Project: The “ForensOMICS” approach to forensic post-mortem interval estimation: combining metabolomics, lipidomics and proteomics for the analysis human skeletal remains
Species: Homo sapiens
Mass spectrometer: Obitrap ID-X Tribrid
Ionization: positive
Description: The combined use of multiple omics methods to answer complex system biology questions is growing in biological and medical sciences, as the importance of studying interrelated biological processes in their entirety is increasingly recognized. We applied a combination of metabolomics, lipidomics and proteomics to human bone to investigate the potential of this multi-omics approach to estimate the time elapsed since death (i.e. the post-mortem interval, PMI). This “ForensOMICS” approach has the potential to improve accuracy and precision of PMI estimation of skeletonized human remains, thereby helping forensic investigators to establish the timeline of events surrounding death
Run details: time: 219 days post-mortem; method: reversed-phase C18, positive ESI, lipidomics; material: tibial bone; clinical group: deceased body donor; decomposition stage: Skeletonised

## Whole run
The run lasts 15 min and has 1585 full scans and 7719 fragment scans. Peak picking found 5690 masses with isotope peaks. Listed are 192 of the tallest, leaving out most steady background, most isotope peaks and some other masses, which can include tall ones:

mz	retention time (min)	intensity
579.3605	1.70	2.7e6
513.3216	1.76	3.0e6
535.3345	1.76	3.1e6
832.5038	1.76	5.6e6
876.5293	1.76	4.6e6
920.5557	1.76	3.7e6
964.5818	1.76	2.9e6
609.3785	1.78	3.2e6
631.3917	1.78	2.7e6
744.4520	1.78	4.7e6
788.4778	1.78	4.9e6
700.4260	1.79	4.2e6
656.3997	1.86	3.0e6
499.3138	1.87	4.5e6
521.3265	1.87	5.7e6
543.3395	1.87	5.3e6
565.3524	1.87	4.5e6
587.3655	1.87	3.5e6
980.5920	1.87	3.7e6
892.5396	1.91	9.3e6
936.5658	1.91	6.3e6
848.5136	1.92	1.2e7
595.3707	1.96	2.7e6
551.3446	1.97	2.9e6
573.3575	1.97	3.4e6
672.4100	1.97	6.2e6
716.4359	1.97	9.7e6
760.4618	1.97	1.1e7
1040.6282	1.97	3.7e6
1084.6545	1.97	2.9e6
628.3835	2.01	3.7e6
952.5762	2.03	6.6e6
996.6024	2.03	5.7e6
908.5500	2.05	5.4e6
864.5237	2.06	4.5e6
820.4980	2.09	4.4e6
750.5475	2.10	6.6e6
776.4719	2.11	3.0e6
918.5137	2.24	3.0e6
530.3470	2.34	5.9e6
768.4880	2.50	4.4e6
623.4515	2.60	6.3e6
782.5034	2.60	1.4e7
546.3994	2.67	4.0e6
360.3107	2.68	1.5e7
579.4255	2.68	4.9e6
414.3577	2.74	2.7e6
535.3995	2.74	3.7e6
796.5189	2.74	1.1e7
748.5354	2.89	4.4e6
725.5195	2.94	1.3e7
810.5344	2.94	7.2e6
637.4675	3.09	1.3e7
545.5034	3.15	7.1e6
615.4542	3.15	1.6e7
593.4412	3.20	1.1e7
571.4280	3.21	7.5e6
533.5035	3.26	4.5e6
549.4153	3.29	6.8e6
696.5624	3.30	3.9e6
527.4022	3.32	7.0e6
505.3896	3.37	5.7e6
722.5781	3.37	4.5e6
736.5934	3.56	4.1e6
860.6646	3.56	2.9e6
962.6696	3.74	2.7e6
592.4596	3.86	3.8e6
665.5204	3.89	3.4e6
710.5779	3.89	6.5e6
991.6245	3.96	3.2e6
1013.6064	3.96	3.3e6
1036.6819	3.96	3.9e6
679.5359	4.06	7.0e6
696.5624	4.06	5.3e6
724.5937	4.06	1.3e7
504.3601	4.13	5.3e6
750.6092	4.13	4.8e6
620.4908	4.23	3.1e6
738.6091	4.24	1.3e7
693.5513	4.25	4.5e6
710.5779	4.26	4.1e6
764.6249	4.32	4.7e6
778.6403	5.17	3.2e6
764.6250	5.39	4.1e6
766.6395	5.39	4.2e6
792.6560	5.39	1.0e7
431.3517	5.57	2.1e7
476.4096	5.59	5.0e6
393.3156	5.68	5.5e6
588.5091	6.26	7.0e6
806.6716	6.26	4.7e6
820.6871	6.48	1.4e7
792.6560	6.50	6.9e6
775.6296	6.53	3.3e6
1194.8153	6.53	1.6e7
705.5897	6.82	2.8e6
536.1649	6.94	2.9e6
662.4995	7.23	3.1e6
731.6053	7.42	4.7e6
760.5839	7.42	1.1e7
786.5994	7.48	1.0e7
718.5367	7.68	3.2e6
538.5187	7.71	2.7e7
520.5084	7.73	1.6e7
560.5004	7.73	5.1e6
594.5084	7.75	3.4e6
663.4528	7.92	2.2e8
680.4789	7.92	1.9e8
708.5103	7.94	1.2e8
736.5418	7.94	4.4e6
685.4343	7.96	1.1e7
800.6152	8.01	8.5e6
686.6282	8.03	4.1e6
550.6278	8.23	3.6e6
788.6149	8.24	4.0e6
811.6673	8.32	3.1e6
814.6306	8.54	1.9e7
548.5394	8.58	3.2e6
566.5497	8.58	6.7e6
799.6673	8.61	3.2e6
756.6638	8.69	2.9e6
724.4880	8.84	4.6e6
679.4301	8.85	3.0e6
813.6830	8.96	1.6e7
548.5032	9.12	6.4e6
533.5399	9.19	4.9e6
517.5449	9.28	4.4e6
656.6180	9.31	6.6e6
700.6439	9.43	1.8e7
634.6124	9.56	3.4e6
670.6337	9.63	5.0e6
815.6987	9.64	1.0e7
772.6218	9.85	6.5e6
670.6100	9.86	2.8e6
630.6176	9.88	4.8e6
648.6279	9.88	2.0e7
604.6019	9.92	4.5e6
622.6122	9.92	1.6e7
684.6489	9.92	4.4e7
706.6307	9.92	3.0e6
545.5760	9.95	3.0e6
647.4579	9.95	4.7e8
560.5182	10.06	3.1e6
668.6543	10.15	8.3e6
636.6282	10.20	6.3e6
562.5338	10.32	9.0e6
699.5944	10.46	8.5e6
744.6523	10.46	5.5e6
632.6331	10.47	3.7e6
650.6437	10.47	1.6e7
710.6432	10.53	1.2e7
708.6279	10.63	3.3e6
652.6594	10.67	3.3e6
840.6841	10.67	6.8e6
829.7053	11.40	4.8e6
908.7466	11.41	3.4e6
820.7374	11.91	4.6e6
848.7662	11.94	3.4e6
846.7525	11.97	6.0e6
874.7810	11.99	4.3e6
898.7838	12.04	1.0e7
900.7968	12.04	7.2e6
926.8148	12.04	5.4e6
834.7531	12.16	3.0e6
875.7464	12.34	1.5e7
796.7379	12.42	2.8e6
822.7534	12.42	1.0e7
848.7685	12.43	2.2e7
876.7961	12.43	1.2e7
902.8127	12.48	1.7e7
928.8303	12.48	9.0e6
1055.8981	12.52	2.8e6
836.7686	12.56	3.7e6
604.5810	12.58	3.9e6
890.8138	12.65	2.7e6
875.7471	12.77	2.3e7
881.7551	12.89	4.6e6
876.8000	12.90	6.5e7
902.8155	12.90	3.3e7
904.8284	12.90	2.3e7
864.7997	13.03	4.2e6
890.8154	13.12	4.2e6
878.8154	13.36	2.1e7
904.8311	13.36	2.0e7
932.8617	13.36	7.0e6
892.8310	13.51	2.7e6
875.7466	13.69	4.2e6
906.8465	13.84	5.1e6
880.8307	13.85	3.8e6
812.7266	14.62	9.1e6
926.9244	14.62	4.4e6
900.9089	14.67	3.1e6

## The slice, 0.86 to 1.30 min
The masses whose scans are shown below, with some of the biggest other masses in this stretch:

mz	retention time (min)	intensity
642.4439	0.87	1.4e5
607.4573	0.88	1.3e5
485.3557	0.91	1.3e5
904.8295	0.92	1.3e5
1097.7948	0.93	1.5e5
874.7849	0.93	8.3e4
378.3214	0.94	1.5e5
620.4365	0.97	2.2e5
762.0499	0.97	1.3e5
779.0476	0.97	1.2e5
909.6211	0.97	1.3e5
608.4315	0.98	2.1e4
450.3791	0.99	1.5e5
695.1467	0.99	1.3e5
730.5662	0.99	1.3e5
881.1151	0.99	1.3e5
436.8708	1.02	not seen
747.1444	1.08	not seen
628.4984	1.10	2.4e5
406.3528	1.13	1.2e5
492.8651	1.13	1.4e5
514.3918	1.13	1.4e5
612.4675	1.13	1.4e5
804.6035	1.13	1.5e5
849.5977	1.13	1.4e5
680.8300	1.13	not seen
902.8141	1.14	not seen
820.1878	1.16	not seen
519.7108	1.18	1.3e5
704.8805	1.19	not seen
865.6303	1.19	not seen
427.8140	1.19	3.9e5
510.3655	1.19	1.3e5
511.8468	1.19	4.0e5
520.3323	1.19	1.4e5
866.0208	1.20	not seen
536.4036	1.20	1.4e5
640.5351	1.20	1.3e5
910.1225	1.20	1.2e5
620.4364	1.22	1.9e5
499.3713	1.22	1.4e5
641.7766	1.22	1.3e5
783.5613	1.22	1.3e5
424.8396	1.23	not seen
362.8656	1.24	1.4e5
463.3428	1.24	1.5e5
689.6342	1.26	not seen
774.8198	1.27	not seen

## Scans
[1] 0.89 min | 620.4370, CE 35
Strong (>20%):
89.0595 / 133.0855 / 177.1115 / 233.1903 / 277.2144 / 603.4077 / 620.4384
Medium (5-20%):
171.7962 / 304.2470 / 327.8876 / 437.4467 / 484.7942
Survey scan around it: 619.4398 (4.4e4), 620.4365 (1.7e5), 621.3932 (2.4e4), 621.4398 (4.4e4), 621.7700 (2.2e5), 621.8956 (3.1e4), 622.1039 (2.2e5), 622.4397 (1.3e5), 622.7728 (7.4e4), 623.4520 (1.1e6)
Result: The ion is C32H62NO10+. Likely class: Benzene and substituted derivatives.
Peak formulas, by exact mass: m/z 89.0595 C4H9O2+; m/z 177.1115 C8H17O4+; m/z 277.2144 C18H29O2+; m/z 304.2470 C16H34NO4+; m/z 603.4077 C32H59O10+ (loss of NH3); m/z 620.4384 C32H62NO10+ (precursor)

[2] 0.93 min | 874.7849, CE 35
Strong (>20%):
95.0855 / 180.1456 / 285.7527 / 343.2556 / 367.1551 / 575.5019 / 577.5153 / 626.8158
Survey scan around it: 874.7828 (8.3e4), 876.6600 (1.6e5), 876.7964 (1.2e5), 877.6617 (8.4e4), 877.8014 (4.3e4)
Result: Ion C55H104NO6+, likely [M+NH4]+ of C55H100O6; structure open.

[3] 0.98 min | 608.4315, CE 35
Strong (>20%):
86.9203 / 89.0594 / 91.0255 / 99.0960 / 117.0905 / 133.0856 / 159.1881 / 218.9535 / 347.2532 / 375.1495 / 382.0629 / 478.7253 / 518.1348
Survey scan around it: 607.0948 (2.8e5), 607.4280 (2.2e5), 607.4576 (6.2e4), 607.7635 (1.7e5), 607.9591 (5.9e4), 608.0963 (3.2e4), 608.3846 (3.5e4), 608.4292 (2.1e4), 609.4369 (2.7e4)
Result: Small ions: 117.0905 C6H13O2+, 89.0594 C4H9O2+. Possible markers: 89.0594 (polyethylene glycol unit). Formula: undetermined. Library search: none. The spectrum may be mixed.

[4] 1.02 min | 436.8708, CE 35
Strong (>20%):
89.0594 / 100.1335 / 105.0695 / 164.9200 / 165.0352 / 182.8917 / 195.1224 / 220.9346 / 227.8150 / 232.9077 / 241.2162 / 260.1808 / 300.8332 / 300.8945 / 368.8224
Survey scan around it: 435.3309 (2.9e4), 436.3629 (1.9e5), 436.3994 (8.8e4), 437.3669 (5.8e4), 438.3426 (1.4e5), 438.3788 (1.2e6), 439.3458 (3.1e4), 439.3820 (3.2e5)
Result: Small ions: 105.0695 C8H9+, 89.0594 C4H9O2+. Possible markers: 89.0594 (polyethylene glycol unit). Formula: undetermined. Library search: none.

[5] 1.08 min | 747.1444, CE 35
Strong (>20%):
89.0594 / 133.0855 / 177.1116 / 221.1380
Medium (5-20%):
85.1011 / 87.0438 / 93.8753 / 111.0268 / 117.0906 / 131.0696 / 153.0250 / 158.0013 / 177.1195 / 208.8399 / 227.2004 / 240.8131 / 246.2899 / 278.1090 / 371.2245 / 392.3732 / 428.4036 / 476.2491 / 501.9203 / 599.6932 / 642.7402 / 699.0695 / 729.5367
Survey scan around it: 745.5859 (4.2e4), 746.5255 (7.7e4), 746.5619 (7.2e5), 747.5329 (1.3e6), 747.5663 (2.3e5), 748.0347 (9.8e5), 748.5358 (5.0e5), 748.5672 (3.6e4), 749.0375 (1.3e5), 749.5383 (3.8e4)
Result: Small ions: 131.0696 C6H11O3+, 117.0906 C6H13O2+, 89.0594 C4H9O2+, 87.0438 C4H7O2+, 85.1011 C6H13+. Possible markers: 89.0594 (polyethylene glycol unit). Formula: undetermined. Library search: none.

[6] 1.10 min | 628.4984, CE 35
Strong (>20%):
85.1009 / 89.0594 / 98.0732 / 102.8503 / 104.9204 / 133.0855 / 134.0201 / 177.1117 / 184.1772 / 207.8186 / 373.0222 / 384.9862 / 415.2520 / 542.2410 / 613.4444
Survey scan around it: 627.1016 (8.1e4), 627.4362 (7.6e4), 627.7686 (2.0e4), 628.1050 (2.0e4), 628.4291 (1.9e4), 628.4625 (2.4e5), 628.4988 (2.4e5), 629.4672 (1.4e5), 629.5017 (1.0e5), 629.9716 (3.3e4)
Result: Ion C32H70NO10+, likely [M+NH4]+ of C32H66O10; structure open. The spectrum may be mixed.
Possible structures for C32H66O10 [M+NH4]+ (probability): CCCCCCCCCCCCCCOCCOCCOCCOCCOCCOCCOCCOCCOCCO (0.49); none of these (0.51)
Peak formulas, by exact mass: m/z 85.1009 C6H13+; m/z 89.0594 C4H9O2+; m/z 177.1117 C8H17O4+; m/z 415.2520 C18H39O10+

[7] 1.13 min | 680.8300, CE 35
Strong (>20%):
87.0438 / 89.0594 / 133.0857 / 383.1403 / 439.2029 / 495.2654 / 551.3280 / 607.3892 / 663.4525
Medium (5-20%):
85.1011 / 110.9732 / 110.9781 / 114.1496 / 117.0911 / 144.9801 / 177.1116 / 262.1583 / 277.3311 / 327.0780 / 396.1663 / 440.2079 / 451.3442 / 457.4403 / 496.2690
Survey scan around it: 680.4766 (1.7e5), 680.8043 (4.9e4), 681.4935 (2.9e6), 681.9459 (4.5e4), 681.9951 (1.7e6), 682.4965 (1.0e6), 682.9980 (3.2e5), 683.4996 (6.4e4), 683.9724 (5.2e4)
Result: Small ions: 117.0911 C6H13O2+, 89.0594 C4H9O2+, 87.0438 C4H7O2+, 85.1011 C6H13+. Possible markers: 89.0594 (polyethylene glycol unit). Formula: undetermined. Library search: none.

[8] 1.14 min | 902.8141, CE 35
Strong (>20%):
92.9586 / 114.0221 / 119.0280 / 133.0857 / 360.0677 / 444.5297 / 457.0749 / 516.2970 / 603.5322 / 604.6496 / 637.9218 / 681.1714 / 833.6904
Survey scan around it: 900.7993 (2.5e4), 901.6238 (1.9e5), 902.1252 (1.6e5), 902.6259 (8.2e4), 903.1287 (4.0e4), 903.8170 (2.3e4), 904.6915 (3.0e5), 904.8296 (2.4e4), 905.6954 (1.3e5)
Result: Lipid: TG 54:3 (C57H104O6, [M+NH4]+).
Peak formulas, by exact mass: m/z 603.5322 C39H71O4+

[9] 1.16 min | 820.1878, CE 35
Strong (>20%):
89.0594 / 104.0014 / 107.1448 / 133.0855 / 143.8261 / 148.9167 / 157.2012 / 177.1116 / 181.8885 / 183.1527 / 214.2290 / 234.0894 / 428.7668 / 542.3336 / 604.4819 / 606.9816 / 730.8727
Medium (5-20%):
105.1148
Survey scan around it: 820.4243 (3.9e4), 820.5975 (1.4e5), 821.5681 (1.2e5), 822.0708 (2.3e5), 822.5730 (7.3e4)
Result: Small ions: 89.0594 C4H9O2+. Possible markers: 89.0594 (polyethylene glycol unit). Formula: undetermined. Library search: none.

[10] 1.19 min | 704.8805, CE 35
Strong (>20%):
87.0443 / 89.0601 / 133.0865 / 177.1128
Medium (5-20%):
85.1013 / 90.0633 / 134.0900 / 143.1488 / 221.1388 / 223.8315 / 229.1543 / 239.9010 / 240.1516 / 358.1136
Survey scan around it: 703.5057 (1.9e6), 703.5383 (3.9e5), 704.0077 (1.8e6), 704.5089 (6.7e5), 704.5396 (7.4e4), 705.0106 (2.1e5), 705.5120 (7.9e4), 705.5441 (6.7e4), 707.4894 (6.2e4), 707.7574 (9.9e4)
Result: Small ions: 87.0443 C4H7O2+, 85.1013 C6H13+. Formula: undetermined. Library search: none.

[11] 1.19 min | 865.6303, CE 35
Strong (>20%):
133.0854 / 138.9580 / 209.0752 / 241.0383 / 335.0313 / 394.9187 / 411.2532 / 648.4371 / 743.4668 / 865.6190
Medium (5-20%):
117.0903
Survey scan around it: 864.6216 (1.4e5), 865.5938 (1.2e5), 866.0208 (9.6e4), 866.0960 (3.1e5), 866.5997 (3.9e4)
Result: Small ions: 117.0903 C6H13O2+. Formula: undetermined. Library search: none.

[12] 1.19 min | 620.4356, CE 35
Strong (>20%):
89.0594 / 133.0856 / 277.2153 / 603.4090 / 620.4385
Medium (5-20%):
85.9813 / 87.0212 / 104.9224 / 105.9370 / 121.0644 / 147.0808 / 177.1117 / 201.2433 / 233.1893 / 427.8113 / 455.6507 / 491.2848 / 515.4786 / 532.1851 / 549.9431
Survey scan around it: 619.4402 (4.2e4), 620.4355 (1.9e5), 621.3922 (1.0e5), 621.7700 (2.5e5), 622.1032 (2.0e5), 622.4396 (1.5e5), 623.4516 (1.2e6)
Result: Ion C32H62NO10+, likely [M+NH4]+ of C32H58O10; structure open.
Possible structures for C32H58O10 [M+NH4]+ (probability): Igepal CA, CC(C)(C)CC(C)(C)c1ccc(OCCOCCOCCOCCOCCOCCOCCOCCOCCO)cc1 (0.35); CCCCCCCCc1ccc(OCCOCCOCCOCCOCCOCCOCCOCCOCCO)cc1 (0.17); CCCCCCCCc1ccccc1OCCOCCOCCOCCOCCOCCOCCOCCOCCO (0.03); none of these (0.45)
Peak formulas, by exact mass: m/z 89.0594 C4H9O2+; m/z 121.0644 C8H9O+; m/z 147.0808 C10H11O+; m/z 177.1117 C8H17O4+; m/z 233.1893 C16H25O+; m/z 277.2153 C18H29O2+; m/z 491.2848 C24H43O10+ (loss of C8H19N); m/z 603.4090 C32H59O10+ (loss of NH3); m/z 620.4385 C32H62NO10+ (precursor)

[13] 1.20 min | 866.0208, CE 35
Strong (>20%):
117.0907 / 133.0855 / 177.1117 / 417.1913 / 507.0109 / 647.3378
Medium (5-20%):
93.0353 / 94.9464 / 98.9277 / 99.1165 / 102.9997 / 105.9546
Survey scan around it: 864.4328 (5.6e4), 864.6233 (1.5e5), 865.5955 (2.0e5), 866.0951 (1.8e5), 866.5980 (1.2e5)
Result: Small ions: 117.0907 C6H13O2+, 99.1165 C7H15+. Formula: undetermined. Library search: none.

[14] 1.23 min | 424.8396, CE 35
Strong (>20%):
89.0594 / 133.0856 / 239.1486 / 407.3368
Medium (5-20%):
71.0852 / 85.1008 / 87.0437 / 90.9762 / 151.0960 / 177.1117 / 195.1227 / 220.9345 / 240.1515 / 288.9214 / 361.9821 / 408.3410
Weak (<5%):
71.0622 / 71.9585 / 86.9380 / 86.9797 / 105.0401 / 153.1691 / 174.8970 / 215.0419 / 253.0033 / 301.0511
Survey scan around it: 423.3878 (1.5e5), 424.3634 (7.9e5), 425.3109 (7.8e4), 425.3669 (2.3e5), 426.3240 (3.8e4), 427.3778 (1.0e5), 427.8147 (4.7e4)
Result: Small ions: 151.0960 C6H15O4+, 89.0594 C4H9O2+, 87.0437 C4H7O2+, 85.1008 C6H13+, 71.0852 C5H11+. Possible markers: 89.0594 (polyethylene glycol unit). Formula: undetermined. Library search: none.

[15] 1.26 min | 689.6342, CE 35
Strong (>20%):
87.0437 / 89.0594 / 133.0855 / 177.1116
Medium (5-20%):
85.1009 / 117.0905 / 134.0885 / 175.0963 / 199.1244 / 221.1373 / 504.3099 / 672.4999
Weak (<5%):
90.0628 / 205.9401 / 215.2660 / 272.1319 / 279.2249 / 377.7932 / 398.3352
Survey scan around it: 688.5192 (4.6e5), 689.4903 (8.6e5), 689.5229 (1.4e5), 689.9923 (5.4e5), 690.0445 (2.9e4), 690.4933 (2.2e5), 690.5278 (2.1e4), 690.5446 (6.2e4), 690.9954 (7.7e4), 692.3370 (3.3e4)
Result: Small ions: 117.0905 C6H13O2+, 89.0594 C4H9O2+, 87.0437 C4H7O2+, 85.1009 C6H13+. Possible markers: 89.0594 (polyethylene glycol unit). Formula: undetermined. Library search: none.

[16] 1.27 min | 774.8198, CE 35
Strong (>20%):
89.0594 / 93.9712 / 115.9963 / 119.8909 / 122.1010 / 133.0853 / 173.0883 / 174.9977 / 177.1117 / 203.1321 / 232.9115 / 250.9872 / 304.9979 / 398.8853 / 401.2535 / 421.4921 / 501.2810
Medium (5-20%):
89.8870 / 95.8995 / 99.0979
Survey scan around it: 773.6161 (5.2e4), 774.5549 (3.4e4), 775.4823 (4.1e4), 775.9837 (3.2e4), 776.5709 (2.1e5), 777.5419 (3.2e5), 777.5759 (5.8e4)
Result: Small ions: 89.0594 C4H9O2+. Possible markers: 89.0594 (polyethylene glycol unit). Formula: undetermined. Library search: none.

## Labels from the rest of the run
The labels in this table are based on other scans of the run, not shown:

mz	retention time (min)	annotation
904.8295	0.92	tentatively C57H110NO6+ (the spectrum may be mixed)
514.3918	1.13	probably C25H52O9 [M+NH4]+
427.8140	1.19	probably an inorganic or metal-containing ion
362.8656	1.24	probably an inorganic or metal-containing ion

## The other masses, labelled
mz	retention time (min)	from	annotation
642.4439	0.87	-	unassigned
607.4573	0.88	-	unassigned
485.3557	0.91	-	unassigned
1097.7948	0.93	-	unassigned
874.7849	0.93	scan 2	probably C55H100O6 [M+NH4]+
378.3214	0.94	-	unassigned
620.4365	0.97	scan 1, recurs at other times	C32H62NO10+ (perhaps background, or a peak's tail)
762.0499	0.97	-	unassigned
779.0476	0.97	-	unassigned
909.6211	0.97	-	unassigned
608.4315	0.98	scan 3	unassigned
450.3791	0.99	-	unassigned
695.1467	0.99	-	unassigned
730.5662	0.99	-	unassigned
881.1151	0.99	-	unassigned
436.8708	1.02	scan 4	unassigned
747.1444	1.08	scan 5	unassigned
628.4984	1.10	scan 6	probably C32H66O10 [M+NH4]+ (the spectrum may be mixed)
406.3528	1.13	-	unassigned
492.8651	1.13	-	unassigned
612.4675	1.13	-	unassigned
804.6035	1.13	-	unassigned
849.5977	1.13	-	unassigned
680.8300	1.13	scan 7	unassigned
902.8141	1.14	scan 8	TG 54:3, C57H104O6 [M+NH4]+ (not in the survey scan, so doubtful)
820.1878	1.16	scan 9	unassigned
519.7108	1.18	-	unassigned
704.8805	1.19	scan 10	unassigned
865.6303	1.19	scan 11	unassigned
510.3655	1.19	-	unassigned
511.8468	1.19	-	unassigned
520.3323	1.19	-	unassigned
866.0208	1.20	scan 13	unassigned
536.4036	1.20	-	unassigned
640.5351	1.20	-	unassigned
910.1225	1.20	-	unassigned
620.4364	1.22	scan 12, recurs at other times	probably C32H58O10 [M+NH4]+ (perhaps background, or a peak's tail)
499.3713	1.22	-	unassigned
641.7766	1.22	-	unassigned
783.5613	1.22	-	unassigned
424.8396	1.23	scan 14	unassigned
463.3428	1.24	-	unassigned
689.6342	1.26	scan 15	unassigned
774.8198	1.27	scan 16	unassigned